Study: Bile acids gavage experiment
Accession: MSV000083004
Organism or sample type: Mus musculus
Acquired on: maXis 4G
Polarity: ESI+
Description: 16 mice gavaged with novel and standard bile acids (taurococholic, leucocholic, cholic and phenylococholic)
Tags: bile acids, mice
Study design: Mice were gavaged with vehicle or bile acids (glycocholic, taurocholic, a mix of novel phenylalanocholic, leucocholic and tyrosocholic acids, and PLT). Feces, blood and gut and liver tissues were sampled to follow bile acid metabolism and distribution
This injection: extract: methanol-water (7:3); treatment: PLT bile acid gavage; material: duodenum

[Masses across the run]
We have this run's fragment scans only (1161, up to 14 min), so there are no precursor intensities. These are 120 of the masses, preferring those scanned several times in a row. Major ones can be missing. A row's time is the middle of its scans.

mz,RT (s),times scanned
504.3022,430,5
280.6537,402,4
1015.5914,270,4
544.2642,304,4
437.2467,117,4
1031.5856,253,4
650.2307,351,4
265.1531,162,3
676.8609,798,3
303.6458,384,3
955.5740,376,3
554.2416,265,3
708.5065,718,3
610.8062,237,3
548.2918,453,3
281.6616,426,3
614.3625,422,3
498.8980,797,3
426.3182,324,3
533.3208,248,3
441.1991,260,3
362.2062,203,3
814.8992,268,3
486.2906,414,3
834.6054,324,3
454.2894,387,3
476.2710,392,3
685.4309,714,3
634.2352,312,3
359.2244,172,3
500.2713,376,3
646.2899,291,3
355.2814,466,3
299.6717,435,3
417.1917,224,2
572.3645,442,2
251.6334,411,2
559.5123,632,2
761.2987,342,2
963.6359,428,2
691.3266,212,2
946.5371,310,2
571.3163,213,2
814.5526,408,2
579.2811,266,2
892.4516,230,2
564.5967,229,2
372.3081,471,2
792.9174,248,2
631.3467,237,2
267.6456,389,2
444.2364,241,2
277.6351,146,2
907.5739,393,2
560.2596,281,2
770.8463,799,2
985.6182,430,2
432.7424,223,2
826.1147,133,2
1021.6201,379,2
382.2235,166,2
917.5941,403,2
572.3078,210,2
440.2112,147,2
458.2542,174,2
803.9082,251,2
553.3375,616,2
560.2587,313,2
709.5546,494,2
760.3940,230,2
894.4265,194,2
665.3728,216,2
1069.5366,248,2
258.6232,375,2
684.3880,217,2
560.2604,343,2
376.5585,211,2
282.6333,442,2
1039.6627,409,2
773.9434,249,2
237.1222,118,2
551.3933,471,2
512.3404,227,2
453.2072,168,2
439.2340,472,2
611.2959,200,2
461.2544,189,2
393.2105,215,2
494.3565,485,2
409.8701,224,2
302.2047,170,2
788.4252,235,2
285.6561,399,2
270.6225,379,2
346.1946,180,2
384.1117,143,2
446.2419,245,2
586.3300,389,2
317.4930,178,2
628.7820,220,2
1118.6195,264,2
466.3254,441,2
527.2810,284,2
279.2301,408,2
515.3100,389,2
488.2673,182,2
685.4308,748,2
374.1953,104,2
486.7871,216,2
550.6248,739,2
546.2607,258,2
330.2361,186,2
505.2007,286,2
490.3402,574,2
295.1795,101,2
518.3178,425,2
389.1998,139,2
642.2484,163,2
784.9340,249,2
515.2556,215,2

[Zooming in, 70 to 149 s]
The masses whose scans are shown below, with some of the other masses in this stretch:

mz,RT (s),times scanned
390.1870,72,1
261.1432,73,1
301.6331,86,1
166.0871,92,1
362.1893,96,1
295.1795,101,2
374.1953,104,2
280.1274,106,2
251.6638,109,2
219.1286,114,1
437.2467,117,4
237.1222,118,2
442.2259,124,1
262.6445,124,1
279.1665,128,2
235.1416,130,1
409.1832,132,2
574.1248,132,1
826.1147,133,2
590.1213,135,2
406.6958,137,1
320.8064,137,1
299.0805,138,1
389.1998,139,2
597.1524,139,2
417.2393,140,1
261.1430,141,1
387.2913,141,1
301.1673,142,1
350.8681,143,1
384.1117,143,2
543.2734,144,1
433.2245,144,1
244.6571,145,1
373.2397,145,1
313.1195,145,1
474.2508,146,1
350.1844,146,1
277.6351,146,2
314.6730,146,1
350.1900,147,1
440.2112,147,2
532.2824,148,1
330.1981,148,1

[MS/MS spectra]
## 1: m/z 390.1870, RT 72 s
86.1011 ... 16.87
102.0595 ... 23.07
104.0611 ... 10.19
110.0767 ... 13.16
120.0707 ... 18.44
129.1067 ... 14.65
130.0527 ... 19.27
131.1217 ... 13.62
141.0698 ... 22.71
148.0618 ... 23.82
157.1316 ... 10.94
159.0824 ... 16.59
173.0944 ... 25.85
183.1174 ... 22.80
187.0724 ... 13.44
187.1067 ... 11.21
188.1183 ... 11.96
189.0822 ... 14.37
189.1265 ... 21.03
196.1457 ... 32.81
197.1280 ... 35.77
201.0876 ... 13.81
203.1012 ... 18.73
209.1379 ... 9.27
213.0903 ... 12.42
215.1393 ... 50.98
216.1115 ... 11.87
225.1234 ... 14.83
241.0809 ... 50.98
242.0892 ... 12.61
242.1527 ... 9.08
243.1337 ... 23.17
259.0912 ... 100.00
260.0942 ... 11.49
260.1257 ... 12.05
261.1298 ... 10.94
Small ions: 141.0698 C11H9+. No confident formula. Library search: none.

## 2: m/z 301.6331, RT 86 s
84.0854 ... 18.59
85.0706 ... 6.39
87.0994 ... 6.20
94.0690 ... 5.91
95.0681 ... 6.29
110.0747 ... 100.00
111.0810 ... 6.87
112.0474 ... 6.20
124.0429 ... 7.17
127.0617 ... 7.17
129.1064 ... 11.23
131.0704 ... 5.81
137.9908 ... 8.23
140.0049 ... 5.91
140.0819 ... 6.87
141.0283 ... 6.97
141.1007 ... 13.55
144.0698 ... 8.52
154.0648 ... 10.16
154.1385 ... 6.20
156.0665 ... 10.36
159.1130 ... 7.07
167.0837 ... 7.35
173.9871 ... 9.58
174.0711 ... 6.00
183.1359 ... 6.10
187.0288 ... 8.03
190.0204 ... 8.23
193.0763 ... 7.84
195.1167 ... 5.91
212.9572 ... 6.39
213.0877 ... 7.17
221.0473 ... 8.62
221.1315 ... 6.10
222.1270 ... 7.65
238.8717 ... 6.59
No confident formula. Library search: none.

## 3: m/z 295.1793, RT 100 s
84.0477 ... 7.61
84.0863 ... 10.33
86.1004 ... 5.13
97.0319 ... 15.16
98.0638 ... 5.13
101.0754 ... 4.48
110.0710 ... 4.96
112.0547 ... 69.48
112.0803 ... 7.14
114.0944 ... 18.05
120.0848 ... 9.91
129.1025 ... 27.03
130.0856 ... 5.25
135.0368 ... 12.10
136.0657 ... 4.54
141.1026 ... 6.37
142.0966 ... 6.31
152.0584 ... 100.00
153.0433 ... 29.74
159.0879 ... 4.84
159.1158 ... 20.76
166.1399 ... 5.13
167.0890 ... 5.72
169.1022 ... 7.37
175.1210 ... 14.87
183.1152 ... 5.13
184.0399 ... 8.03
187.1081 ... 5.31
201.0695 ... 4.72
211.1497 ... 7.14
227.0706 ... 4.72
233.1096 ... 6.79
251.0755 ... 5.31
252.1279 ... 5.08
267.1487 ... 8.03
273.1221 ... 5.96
Small ions: 141.1026 C7H13N2O+, 129.1025 C6H13N2O+. No confident formula. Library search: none.

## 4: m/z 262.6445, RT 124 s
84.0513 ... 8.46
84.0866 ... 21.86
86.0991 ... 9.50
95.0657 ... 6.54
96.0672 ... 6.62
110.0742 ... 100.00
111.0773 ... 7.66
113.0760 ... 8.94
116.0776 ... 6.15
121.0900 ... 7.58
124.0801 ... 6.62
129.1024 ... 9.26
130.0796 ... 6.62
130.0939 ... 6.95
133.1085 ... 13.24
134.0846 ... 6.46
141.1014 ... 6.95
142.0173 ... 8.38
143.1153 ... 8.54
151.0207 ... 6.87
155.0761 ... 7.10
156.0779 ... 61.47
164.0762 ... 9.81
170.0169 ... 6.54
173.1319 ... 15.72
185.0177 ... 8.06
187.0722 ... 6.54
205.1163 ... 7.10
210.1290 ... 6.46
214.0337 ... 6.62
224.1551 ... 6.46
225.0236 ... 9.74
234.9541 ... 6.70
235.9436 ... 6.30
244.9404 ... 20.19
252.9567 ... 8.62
No confident formula. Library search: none.

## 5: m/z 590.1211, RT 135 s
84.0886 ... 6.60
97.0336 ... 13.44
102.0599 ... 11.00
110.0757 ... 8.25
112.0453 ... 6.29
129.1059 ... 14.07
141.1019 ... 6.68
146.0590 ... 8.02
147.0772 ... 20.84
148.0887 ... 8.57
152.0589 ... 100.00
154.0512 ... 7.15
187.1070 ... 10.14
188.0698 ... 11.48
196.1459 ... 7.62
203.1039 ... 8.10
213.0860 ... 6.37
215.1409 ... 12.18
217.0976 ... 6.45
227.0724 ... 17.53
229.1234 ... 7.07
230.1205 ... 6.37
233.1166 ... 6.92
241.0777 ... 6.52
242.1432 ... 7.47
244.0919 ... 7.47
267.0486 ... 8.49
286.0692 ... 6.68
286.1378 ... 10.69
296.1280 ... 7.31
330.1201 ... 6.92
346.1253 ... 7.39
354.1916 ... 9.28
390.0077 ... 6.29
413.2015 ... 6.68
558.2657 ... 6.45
Likely formula C19H24N7O13P ([M+H]+, ion C19H25N7O13P+). Likely class: Purine nucleotides.
Possible structures for C19H24N7O13P [M+H]+ (probability): Nc1nc2c(ncn2C2OC(CO)C(OP(=O)(O)OCC3OC(n4ccc(=O)[nH]c4=O)C(O)C3O)C2O)c(=O)[nH]1: 0.21; N=c1nc(O)c2ncn(C3OC(COP(=O)(O)OC4C(O)C(CO)OC4n4ccc(O)nc4=O)C(O)C3O)c2[nH]1: 0.17; Nc1nc2c(ncn2C2OC(COP(=O)(O)OC3C(CO)OC(n4ccc(=O)[nH]c4=O)C3O)C(O)C2O)c(=O)[nH]1: 0.08; Nc1nc2c(ncn2C2OC(CO)C(C(OP(=O)(O)O)C3OC(n4ccc(=O)[nH]c4=O)C(O)C3O)C2O)c(=O)[nH]1: 0.04; Nc1nc2c(ncn2C2OC(CO)C(OP(=O)(O)OC3C(CO)OC(n4ccc(=O)[nH]c4=O)C3O)C2O)c(=O)[nH]1: 0.04; other: 0.46
Peak assignments: m/z 203.1039 C9H11N6+; m/z 147.0772 C5H11N2O3+

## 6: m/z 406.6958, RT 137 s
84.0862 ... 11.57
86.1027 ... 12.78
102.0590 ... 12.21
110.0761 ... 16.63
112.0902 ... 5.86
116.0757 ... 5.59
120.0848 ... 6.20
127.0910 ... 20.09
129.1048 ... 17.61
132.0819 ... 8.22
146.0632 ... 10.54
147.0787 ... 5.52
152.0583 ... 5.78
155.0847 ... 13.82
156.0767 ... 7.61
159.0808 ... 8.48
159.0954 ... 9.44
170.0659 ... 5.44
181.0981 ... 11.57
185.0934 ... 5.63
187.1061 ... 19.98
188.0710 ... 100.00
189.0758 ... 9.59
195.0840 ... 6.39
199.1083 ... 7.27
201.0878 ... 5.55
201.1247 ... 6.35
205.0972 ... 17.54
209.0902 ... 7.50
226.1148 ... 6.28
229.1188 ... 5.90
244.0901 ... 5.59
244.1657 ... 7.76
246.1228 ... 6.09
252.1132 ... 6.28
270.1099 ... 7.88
Small ions: 156.0767 C6H10N3O2+, 155.0847 C12H11+. No confident formula. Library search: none.

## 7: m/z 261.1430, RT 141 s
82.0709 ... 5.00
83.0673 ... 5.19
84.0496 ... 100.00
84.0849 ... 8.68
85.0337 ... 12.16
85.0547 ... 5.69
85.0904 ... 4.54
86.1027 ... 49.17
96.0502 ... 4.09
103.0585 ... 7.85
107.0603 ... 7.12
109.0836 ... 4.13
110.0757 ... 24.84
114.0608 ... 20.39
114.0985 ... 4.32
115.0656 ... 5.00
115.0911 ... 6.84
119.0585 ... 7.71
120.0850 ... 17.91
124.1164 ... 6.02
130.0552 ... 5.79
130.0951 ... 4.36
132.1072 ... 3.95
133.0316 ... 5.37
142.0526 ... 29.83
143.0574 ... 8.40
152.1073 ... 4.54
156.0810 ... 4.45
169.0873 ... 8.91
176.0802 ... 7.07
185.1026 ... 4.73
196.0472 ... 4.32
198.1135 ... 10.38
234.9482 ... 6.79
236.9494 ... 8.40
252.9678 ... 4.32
Tentative composition C11H21N2O5+. Some main peaks are unassigned, so the spectrum may be mixed.

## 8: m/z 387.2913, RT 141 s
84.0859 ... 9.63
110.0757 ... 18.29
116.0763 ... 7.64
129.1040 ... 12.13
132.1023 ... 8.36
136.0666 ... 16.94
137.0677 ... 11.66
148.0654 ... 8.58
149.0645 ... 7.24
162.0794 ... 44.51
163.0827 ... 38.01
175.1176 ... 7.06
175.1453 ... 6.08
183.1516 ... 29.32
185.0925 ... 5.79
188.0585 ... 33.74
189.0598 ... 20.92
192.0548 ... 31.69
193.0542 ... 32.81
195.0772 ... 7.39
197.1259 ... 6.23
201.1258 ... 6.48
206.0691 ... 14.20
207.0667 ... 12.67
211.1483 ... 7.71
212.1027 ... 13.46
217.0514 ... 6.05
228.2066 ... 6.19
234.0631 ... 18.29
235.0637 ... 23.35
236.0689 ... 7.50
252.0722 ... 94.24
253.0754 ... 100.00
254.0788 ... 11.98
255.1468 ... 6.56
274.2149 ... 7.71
Small ions: 132.1023 C6H14NO2+. No confident formula. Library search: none.

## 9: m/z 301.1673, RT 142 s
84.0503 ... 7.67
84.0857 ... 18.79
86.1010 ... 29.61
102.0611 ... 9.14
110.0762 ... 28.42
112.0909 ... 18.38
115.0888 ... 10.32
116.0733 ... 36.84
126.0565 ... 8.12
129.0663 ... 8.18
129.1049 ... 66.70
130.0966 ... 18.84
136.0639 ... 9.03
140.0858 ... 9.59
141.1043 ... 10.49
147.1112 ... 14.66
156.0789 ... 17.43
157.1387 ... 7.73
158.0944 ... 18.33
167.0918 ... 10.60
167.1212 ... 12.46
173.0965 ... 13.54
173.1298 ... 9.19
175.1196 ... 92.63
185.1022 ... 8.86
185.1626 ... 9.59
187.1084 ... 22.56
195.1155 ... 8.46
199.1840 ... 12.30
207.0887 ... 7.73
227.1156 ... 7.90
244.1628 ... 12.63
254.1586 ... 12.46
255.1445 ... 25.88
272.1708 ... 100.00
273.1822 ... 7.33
Small ions: 130.0966 C5H12N3O+. No confident formula. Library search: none.

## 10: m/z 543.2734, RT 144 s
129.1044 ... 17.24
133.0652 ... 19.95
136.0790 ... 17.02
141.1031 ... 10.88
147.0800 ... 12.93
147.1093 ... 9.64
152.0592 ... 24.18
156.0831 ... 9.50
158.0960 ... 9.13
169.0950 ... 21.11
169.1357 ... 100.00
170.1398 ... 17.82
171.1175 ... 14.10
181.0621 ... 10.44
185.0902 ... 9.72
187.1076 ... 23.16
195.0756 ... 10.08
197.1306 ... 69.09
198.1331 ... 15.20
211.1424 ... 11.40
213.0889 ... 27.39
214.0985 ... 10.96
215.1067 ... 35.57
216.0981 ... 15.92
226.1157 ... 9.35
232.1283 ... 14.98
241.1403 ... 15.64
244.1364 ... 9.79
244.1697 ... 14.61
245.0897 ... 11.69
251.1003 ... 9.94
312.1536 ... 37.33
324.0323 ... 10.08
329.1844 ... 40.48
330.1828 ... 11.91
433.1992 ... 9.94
Likely formula C23H38N6O9 ([M+H]+, ion C23H39N6O9+). A better scan would help confirm this.
Peak assignments: m/z 244.1697 C16H22NO+; m/z 232.1283 C9H18N3O4+; m/z 216.0981 C8H14N3O4+; m/z 215.1067 C14H15O2+; m/z 213.0889 C10H9N6+; m/z 211.1424 C9H17N5O+•; m/z 195.0756 C9H11N2O3+; m/z 187.1076 C8H15N2O3+; m/z 171.1175 C13H15+; m/z 169.0950 C6H11N5O+•; m/z 158.0960 C11H12N+; m/z 147.0800 C10H11O+; m/z 141.1031 C7H13N2O+; m/z 133.0652 C9H9O+

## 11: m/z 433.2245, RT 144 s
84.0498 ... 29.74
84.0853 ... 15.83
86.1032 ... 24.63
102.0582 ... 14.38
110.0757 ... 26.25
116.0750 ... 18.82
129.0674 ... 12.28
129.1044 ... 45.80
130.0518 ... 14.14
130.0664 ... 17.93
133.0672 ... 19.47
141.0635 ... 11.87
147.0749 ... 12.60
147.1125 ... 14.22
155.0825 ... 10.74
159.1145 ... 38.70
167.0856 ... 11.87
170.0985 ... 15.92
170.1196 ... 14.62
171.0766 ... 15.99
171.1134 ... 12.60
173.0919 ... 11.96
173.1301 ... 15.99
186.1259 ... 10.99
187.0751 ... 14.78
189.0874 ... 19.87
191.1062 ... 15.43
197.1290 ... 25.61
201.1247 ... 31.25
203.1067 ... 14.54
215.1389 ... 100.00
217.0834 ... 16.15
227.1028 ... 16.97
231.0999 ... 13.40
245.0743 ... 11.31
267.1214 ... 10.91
Small ions: 173.0919 C7H13N2O3+, 147.1125 C6H15N2O2+. No confident formula. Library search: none.

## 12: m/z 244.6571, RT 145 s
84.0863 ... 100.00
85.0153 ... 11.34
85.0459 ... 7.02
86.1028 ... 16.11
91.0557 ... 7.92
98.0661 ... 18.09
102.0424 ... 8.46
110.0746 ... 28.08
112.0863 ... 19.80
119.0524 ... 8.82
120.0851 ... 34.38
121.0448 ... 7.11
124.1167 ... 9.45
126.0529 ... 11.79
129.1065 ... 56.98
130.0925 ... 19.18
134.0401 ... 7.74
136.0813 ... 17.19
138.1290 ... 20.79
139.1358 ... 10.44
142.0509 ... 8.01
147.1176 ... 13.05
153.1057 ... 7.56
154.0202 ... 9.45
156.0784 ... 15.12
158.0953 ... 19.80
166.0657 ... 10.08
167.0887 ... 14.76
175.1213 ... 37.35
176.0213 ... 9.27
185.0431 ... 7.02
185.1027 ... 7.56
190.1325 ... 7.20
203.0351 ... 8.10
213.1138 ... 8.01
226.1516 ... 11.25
No confident formula. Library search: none.

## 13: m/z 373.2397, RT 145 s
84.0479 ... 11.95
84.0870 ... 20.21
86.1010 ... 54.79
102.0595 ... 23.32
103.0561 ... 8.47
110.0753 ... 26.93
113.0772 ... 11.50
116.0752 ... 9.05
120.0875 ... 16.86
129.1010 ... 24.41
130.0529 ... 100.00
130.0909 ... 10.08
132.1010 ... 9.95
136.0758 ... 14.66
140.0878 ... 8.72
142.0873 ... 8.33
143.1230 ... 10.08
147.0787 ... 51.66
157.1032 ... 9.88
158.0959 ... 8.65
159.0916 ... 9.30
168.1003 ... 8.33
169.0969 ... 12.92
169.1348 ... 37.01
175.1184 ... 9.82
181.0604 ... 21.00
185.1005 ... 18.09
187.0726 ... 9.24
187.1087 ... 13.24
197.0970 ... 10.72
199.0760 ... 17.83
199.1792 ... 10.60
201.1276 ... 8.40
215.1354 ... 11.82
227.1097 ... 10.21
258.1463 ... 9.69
Small ions: 159.0916 C10H11N2+, 158.0959 C11H12N+, 136.0758 C8H10NO+. No confident formula. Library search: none.

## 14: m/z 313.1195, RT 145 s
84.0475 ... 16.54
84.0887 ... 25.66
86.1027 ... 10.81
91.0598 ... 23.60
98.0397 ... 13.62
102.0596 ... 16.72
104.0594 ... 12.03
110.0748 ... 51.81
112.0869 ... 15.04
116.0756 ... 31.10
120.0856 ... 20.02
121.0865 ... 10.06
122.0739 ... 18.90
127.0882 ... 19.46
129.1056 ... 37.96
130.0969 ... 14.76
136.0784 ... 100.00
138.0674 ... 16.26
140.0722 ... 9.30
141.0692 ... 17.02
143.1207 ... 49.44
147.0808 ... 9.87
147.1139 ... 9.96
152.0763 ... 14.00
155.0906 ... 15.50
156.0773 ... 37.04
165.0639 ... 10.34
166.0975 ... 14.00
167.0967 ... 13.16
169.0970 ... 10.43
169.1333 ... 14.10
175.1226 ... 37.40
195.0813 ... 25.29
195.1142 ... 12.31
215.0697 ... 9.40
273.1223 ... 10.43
Tentative composition C14H21N2O4S+. A better scan would help confirm this.

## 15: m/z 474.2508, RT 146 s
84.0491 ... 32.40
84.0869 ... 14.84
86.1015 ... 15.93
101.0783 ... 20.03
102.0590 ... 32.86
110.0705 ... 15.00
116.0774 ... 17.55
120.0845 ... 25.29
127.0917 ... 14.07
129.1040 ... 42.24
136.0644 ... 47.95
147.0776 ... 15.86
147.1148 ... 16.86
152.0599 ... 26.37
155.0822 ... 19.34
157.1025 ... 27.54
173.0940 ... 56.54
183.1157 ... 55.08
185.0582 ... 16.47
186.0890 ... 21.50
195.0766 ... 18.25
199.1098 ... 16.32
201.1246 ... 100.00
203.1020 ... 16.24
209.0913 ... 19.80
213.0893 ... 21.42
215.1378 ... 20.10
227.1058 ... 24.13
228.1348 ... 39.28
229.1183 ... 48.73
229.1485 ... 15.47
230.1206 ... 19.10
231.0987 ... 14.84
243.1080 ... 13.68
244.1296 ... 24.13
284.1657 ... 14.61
Small ions: 110.0705 C5H8N3+. Commonly read as 110.0705 (histidine immonium), though other structures fit. No confident formula. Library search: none.

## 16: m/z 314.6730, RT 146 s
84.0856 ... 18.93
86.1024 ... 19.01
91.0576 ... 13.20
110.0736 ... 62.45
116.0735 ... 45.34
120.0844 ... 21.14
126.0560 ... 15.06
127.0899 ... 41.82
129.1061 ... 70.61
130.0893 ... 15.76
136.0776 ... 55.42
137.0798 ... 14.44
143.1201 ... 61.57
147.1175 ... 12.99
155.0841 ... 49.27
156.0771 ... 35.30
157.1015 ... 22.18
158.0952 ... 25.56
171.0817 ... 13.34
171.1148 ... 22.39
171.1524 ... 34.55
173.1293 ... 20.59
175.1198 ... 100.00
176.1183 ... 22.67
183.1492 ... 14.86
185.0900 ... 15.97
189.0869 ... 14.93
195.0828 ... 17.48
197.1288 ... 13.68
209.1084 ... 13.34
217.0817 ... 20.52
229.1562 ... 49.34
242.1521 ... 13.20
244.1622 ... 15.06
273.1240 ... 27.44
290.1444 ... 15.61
No confident formula. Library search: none.

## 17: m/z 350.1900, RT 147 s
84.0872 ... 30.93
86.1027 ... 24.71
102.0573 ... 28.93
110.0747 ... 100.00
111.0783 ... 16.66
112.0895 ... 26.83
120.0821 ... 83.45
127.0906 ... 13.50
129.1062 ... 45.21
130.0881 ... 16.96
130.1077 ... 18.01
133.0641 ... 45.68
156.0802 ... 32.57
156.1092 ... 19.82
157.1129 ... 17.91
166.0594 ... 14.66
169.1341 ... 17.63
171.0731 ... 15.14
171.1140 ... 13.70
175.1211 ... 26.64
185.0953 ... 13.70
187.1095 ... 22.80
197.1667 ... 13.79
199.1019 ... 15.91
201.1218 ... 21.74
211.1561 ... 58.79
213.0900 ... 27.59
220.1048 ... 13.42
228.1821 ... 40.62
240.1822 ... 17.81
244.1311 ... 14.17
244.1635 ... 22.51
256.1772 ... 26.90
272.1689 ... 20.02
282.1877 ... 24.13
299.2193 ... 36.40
Small ions: 169.1341 C9H17N2O+, 156.0802 C11H10N+. No confident formula. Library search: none.

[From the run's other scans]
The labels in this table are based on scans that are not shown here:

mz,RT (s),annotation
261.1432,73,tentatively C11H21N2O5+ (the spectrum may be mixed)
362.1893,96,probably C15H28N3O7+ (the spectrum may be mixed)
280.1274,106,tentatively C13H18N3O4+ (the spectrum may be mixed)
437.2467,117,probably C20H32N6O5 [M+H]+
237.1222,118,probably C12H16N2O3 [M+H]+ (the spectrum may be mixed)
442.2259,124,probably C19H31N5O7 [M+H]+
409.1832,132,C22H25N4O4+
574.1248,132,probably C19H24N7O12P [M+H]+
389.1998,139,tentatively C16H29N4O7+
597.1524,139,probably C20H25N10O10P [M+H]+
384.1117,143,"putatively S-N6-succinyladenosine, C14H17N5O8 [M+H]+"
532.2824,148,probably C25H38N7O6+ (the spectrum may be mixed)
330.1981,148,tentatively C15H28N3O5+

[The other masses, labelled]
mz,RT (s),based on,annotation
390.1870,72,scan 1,unlabelled
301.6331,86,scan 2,unlabelled
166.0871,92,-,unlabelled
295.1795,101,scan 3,unlabelled
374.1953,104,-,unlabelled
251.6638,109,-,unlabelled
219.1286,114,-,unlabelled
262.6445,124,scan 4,unlabelled
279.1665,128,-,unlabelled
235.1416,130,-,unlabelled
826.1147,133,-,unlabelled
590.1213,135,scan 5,probably C19H24N7O13P [M+H]+
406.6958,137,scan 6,unlabelled
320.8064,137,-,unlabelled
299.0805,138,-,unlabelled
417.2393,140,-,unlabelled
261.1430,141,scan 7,tentatively C11H21N2O5+ (the spectrum may be mixed)
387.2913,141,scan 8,unlabelled
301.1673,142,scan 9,unlabelled
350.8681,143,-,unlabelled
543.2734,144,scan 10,probably C23H38N6O9 [M+H]+
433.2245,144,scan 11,unlabelled
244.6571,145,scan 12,unlabelled
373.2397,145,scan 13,unlabelled
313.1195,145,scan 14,tentatively C14H21N2O4S+
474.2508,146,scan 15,unlabelled
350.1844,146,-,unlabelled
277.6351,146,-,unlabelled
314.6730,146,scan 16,unlabelled
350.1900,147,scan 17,unlabelled
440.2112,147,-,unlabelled